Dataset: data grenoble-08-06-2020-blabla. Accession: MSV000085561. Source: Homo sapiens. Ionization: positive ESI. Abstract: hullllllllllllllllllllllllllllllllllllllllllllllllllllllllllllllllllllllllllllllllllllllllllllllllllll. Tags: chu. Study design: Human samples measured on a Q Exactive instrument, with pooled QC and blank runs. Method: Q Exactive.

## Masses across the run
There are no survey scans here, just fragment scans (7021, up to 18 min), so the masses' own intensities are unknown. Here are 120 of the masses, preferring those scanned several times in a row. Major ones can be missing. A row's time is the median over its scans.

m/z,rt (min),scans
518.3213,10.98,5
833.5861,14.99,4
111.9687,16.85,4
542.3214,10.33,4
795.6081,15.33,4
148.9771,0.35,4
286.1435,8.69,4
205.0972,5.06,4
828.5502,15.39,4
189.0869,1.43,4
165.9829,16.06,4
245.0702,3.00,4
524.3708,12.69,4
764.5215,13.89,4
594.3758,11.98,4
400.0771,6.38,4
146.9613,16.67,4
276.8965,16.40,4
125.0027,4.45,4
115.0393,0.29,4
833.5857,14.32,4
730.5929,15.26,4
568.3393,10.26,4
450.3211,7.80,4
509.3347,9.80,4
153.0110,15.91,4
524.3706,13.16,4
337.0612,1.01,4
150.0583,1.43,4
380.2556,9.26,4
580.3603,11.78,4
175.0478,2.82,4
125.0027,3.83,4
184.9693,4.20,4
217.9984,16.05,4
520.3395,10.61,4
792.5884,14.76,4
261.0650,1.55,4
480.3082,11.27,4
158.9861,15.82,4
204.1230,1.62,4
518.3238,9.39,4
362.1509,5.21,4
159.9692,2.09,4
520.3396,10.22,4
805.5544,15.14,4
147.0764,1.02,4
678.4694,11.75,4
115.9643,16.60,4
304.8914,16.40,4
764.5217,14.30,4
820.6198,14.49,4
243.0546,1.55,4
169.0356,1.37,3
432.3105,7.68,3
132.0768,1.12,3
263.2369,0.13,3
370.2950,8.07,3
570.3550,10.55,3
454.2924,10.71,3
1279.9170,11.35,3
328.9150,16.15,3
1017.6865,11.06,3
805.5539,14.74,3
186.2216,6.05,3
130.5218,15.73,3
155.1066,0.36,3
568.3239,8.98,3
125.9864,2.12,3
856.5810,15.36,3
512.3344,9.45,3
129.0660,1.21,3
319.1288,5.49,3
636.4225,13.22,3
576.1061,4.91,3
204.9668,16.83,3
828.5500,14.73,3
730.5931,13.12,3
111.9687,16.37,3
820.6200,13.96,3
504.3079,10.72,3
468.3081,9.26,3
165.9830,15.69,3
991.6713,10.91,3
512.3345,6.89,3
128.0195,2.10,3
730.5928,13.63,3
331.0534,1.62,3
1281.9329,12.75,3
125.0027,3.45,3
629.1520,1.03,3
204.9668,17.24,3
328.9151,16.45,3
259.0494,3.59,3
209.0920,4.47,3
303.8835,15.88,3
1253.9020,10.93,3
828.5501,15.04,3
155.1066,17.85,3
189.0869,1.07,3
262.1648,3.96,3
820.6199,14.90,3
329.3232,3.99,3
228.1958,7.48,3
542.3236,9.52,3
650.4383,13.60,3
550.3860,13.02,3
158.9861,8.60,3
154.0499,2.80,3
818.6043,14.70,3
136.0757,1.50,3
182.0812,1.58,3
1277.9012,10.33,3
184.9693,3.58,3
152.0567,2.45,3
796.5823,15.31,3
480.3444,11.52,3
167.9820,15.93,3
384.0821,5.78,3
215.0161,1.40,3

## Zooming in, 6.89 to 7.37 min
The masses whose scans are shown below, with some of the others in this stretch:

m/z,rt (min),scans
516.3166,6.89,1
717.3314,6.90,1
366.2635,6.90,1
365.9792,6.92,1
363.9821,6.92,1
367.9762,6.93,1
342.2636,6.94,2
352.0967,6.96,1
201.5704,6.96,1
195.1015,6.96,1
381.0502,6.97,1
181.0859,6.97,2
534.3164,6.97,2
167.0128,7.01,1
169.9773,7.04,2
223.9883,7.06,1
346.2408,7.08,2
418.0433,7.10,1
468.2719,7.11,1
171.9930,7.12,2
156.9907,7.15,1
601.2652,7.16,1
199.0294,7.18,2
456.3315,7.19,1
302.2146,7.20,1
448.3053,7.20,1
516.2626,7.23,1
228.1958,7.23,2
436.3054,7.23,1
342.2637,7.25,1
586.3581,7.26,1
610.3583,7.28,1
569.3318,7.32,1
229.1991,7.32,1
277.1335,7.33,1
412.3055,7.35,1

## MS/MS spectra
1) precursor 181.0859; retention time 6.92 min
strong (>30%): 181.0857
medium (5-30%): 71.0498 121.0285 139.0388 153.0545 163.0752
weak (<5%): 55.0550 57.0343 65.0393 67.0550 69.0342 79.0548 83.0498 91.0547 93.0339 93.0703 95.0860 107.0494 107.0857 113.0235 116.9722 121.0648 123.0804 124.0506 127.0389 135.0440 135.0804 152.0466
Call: C10H13O3+; most likely C10H12O3 as [M+H]+. No structure assigned.
Possible structures for C10H12O3 [M+H]+ (probability): 1-(2,4-Dihydroxyphenyl)-1-butanone, CCCC(=O)c1ccc(O)cc1O, p=7%; 4-hydroxy-6-[(E)-pent-1-enyl]pyran-2-one, CCCC=Cc1cc(O)cc(=O)o1, p=5%; something else, p=88%
Peak assignments: 55.0550 C4H7+; 57.0343 C3H5O+; 65.0393 C5H5+; 67.0550 C5H7+; 71.0498 C4H7O+; 79.0548 C6H7+; 83.0498 C5H7O+ (C5H6O2 lost); 91.0547 C7H7+ (C3H6O3 lost); 93.0339 C6H5O+ (C4H8O2 lost); 93.0703 C7H9+ (C3H4O3 lost); 95.0860 C7H11+ (C3H2O3 lost); 107.0494 C7H7O+ (C3H6O2 lost); 107.0857 C8H11+ (C2H2O3 lost); 113.0235 C5H5O3+ (C5H8 lost); 121.0285 C7H5O2+ (C3H8O lost); 121.0648 C8H9O+ (C2H4O2 lost); 123.0804 C8H11O+ (C2H2O2 lost); 127.0389 C6H7O3+ (C4H6 lost); 135.0440 C8H7O2+ (C2H6O lost); 135.0804 C9H11O+ (CH2O2 lost); 139.0388 C7H7O3+ (C3H6 lost); 152.0466 C8H8O3+•; 153.0545 C8H9O3+ (C2H4 lost); 163.0752 C10H11O2+ (H2O lost); 181.0857 C10H13O3+ precursor

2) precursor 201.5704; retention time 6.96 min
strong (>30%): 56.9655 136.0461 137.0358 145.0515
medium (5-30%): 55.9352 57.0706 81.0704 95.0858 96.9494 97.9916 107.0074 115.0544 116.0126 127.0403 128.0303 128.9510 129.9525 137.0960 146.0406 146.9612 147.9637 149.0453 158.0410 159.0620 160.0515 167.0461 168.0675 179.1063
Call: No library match. No formula scored well.

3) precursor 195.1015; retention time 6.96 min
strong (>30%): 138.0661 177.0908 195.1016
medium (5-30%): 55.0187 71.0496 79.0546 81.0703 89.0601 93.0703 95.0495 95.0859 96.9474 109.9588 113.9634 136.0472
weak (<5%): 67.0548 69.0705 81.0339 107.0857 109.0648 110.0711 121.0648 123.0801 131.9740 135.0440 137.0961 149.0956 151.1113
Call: Ion formula C11H15O3+; adduct and structure open.
Peak assignments: 55.0187 C3H3O+; 67.0548 C5H7+; 71.0496 C4H7O+; 79.0546 C6H7+; 81.0339 C5H5O+; 81.0703 C6H9+; 93.0703 C7H9+; 95.0495 C6H7O+; 95.0859 C7H11+; 121.0648 C8H9O+ (C3H6O2 lost); 123.0801 C8H11O+ (C3H4O2 lost); 135.0440 C8H7O2+ (C3H8O lost); 137.0961 C9H13O+ (C2H2O2 lost); 149.0956 C10H13O+ (CH2O2 lost); 151.1113 C10H15O+ (CO2 lost); 177.0908 C11H13O2+ (H2O lost); 195.1016 C11H15O3+ precursor

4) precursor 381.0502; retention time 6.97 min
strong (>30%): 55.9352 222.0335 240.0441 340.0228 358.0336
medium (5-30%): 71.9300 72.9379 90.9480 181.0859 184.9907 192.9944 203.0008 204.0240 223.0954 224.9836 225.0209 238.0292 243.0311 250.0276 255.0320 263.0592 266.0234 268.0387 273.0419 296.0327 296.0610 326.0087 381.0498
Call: Probably not a sample metabolite as such: iron adduct ion, FeC15H19NO7+.

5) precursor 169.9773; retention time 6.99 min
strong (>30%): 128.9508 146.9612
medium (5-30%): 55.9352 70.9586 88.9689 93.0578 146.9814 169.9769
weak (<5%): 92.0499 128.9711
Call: Reads as inorganic or metal-containing ion.

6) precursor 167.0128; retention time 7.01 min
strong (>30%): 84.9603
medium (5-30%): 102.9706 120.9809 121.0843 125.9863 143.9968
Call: Reads as inorganic or metal-containing ion.

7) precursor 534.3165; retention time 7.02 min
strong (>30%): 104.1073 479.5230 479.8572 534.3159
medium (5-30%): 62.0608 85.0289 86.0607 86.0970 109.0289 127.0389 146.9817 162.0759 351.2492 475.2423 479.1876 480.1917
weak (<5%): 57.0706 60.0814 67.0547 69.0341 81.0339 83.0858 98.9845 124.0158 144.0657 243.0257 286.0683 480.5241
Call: Tentatively the lipid LPC 16:0;O (C24H50NO8P, [M+Na]+). This scan alone may not settle the call.
Peak assignments: 57.0706 C4H9+; 60.0814 C3H10N+; 62.0608 C2H8NO+; 67.0547 C5H7+; 69.0341 C4H5O+; 81.0339 C5H5O+; 83.0858 C6H11+; 85.0289 C4H5O2+; 86.0607 C4H8NO+; 86.0970 C5H12N+; 104.1073 C5H14NO+; 109.0289 C6H5O2+; 127.0389 C6H7O3+; 144.0657 C6H10NO3+; 146.9817 C2H5NaO4P+; 162.0759 C6H12NO4+; 243.0257 C4H13NaO8P+; 534.3159 C24H50NNaO8P+ precursor

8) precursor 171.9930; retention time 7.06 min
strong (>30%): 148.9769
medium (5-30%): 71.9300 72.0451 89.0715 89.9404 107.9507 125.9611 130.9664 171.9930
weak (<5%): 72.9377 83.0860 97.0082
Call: Probably not a sample metabolite as such: iron adduct ion, FeC4H8N2O2+.

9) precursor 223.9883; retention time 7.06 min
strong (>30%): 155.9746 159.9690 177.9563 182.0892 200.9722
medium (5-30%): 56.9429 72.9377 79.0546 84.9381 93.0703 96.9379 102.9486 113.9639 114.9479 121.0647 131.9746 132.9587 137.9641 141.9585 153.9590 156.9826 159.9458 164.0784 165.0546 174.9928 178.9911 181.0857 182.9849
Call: Reads as inorganic or metal-containing ion.

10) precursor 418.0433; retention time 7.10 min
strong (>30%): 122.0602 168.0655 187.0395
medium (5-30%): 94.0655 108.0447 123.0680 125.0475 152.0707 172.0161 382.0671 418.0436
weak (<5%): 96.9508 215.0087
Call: C16H15ClF2N3O4S+; most likely C16H14ClF2N3O4S as [M+H]+. No structure assigned.

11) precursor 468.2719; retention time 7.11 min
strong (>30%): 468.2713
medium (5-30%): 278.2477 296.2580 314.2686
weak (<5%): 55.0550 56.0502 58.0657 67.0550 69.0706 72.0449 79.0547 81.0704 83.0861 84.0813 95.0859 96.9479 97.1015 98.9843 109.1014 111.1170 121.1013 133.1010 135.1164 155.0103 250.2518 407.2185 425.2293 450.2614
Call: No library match. No formula scored well. Fragments with one fitting formula: 111.1170 C8H15+, 109.1014 C8H13+, 97.1015 C7H13+, 95.0859 C7H11+, 84.0813 C5H10N+, 83.0861 C6H11+, 81.0704 C6H9+, 79.0547 C6H7+, 58.0657 C3H8N+.

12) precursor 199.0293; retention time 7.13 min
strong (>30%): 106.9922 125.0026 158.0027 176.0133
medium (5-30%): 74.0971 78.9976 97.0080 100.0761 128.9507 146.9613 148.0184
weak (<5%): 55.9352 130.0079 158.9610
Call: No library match. No formula scored well.

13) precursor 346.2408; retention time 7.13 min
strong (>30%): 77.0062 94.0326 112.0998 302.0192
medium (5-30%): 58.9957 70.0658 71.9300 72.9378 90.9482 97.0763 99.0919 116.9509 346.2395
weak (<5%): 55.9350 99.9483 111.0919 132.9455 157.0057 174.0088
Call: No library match. No formula scored well. Fragments with one fitting formula: 99.0919 C5H11N2+, 97.0763 C5H9N2+, 70.0658 C4H8N+.

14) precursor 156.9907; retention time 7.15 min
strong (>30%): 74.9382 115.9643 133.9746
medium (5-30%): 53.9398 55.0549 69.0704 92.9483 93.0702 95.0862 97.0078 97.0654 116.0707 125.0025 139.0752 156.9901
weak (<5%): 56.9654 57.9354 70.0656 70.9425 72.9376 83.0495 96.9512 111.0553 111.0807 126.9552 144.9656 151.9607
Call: Reads as inorganic or metal-containing ion.

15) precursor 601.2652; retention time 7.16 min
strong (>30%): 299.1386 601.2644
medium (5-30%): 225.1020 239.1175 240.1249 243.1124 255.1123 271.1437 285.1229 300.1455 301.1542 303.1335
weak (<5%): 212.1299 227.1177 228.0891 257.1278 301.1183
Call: Ion formula C33H37N4O7+; adduct and structure open.

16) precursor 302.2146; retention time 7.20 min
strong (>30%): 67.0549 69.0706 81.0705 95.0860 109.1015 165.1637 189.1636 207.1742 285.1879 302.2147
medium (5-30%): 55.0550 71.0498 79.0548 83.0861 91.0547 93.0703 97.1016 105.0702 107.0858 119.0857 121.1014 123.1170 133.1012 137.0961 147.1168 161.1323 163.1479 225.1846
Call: Best ion formula, uncertain: C16H32NO2S+.
Peak assignments: 55.0550 C4H7+; 67.0549 C5H7+; 69.0706 C5H9+; 71.0498 C4H7O+; 79.0548 C6H7+; 81.0705 C6H9+; 83.0861 C6H11+; 91.0547 C7H7+; 93.0703 C7H9+; 95.0860 C7H11+; 97.1016 C7H13+; 105.0702 C8H9+; 107.0858 C8H11+; 109.1015 C8H13+; 119.0857 C9H11+; 121.1014 C9H13+; 123.1170 C9H15+; 133.1012 C10H13+; 137.0961 C9H13O+; 147.1168 C11H15+; 161.1323 C12H17+; 163.1479 C12H19+; 165.1637 C12H21+; 189.1636 C14H21+; 207.1742 C14H23O+; 225.1846 C14H25O2+ (C2H7NS lost); 302.2147 C16H32NO2S+ precursor

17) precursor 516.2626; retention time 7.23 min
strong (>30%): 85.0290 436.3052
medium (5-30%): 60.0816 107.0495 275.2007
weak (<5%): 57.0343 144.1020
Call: C25H42NO8S+; most likely C25H41NO8S as [M+H]+. No structure assigned. Likely class: Fatty Acyls.
Possible structures for C25H41NO8S [M+H]+ (probability): C[N+](C)(C)CC(CC(=O)[O-])OC(=O)CCCCCCCCCCCc1cccc(OS(=O)(=O)O)c1 (in silico), p=12%; C[N+](C)(C)CC(CC(=O)[O-])OC(=O)CCCCCCCCCCCc1ccc(OS(=O)(=O)O)cc1 (in silico), p=9%; something else, p=79%
Peak assignments: 60.0816 C3H10N+; 85.0290 C4H5O2+; 107.0495 C7H7O+; 275.2007 C18H27O2+

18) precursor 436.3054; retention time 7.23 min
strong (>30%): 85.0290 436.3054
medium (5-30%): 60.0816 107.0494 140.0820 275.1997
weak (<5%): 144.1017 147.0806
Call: acylcarnitine; CAR 18:4;O; C25H41NO5; [M+H]+. Only the carbons, unsaturation and extra oxygens of the chain are known.
Peak assignments: 60.0816 C3H10N+; 85.0290 C4H5O2+; 107.0494 C7H7O+; 436.3054 C25H42NO5+ precursor

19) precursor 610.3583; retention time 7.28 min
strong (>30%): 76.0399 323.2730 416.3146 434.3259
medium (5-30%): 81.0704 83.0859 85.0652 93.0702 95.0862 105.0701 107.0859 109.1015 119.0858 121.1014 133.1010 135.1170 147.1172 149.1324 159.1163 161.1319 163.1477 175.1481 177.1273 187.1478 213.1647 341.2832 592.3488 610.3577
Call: Ion formula C32H52NO10+; adduct and structure open. Likely class: Steroids and steroid derivatives.
Peak assignments: 76.0399 C2H6NO2+; 81.0704 C6H9+; 83.0859 C6H11+; 85.0652 C5H9O+; 93.0702 C7H9+; 95.0862 C7H11+; 105.0701 C8H9+; 107.0859 C8H11+; 109.1015 C8H13+; 119.0858 C9H11+; 121.1014 C9H13+; 133.1010 C10H13+; 135.1170 C10H15+; 147.1172 C11H15+; 149.1324 C11H17+; 163.1477 C12H19+; 175.1481 C13H19+; 177.1273 C12H17O+; 187.1478 C14H19+; 213.1647 C16H21+; 592.3488 C32H50NO9+ (H2O lost); 610.3577 C32H52NO10+ precursor

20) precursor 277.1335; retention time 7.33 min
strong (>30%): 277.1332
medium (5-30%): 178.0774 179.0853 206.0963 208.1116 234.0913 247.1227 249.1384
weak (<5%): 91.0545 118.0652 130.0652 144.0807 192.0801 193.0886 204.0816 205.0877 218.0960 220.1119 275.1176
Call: Ion formula C18H17N2O+; adduct and structure open.
Peak assignments: 91.0545 C7H7+; 118.0652 C8H8N+; 130.0652 C9H8N+; 144.0807 C10H10N+; 178.0774 C14H10+•; 179.0853 C14H11+ (C4H6N2O lost); 206.0963 C15H12N+ (C3H5NO lost); 234.0913 C16H12NO+ (C2H5N lost); 249.1384 C17H17N2+ (CO lost); 277.1332 C18H17N2O+ precursor

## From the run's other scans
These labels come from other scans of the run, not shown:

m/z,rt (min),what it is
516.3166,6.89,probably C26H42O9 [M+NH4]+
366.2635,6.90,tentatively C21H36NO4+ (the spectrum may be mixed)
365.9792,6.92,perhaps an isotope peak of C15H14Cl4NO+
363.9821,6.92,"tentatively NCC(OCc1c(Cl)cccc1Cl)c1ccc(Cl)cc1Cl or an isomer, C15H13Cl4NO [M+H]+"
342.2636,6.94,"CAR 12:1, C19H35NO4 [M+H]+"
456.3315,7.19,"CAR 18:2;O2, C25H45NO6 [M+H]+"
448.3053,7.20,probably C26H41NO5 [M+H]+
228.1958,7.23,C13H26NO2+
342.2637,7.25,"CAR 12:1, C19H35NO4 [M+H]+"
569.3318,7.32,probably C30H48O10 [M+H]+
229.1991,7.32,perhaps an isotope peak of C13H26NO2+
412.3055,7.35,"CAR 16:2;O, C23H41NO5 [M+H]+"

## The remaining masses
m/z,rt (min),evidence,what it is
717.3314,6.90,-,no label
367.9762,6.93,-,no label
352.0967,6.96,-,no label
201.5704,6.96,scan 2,no label
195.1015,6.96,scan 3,C11H15O3+
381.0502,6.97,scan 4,probably an iron adduct ion
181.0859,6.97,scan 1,probably C10H12O3 [M+H]+
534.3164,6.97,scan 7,"tentatively LPC 16:0;O, C24H50NO8P [M+Na]+"
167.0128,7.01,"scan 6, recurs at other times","probably an inorganic or metal-containing ion (perhaps background, or a peak's tail)"
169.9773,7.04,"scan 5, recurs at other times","probably an inorganic or metal-containing ion (perhaps background, or a peak's tail)"
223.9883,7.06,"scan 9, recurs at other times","probably an inorganic or metal-containing ion (perhaps background, or a peak's tail)"
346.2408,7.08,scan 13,no label
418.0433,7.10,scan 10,probably C16H14ClF2N3O4S [M+H]+
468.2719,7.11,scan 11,no label
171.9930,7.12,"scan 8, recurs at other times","probably an iron adduct ion (perhaps background, or a peak's tail)"
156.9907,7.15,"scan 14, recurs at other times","probably an inorganic or metal-containing ion (perhaps background, or a peak's tail)"
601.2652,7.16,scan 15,probably C33H37N4O7+
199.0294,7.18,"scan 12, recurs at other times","no label (perhaps background, or a peak's tail)"
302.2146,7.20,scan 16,tentatively C16H32NO2S+
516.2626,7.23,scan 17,probably C25H41NO8S [M+H]+
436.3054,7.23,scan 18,"CAR 18:4;O, C25H41NO5 [M+H]+"
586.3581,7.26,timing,probably [M+NH4]+ of the molecule that gives 569.3318 (C30H48O10)
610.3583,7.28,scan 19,C32H52NO10+
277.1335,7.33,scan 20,C18H17N2O+

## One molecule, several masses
- At 7.32 min, 2 masses probably come from one molecule, C30H48O10: 569.3318 [M+H]+ and 586.3581 [M+NH4]+.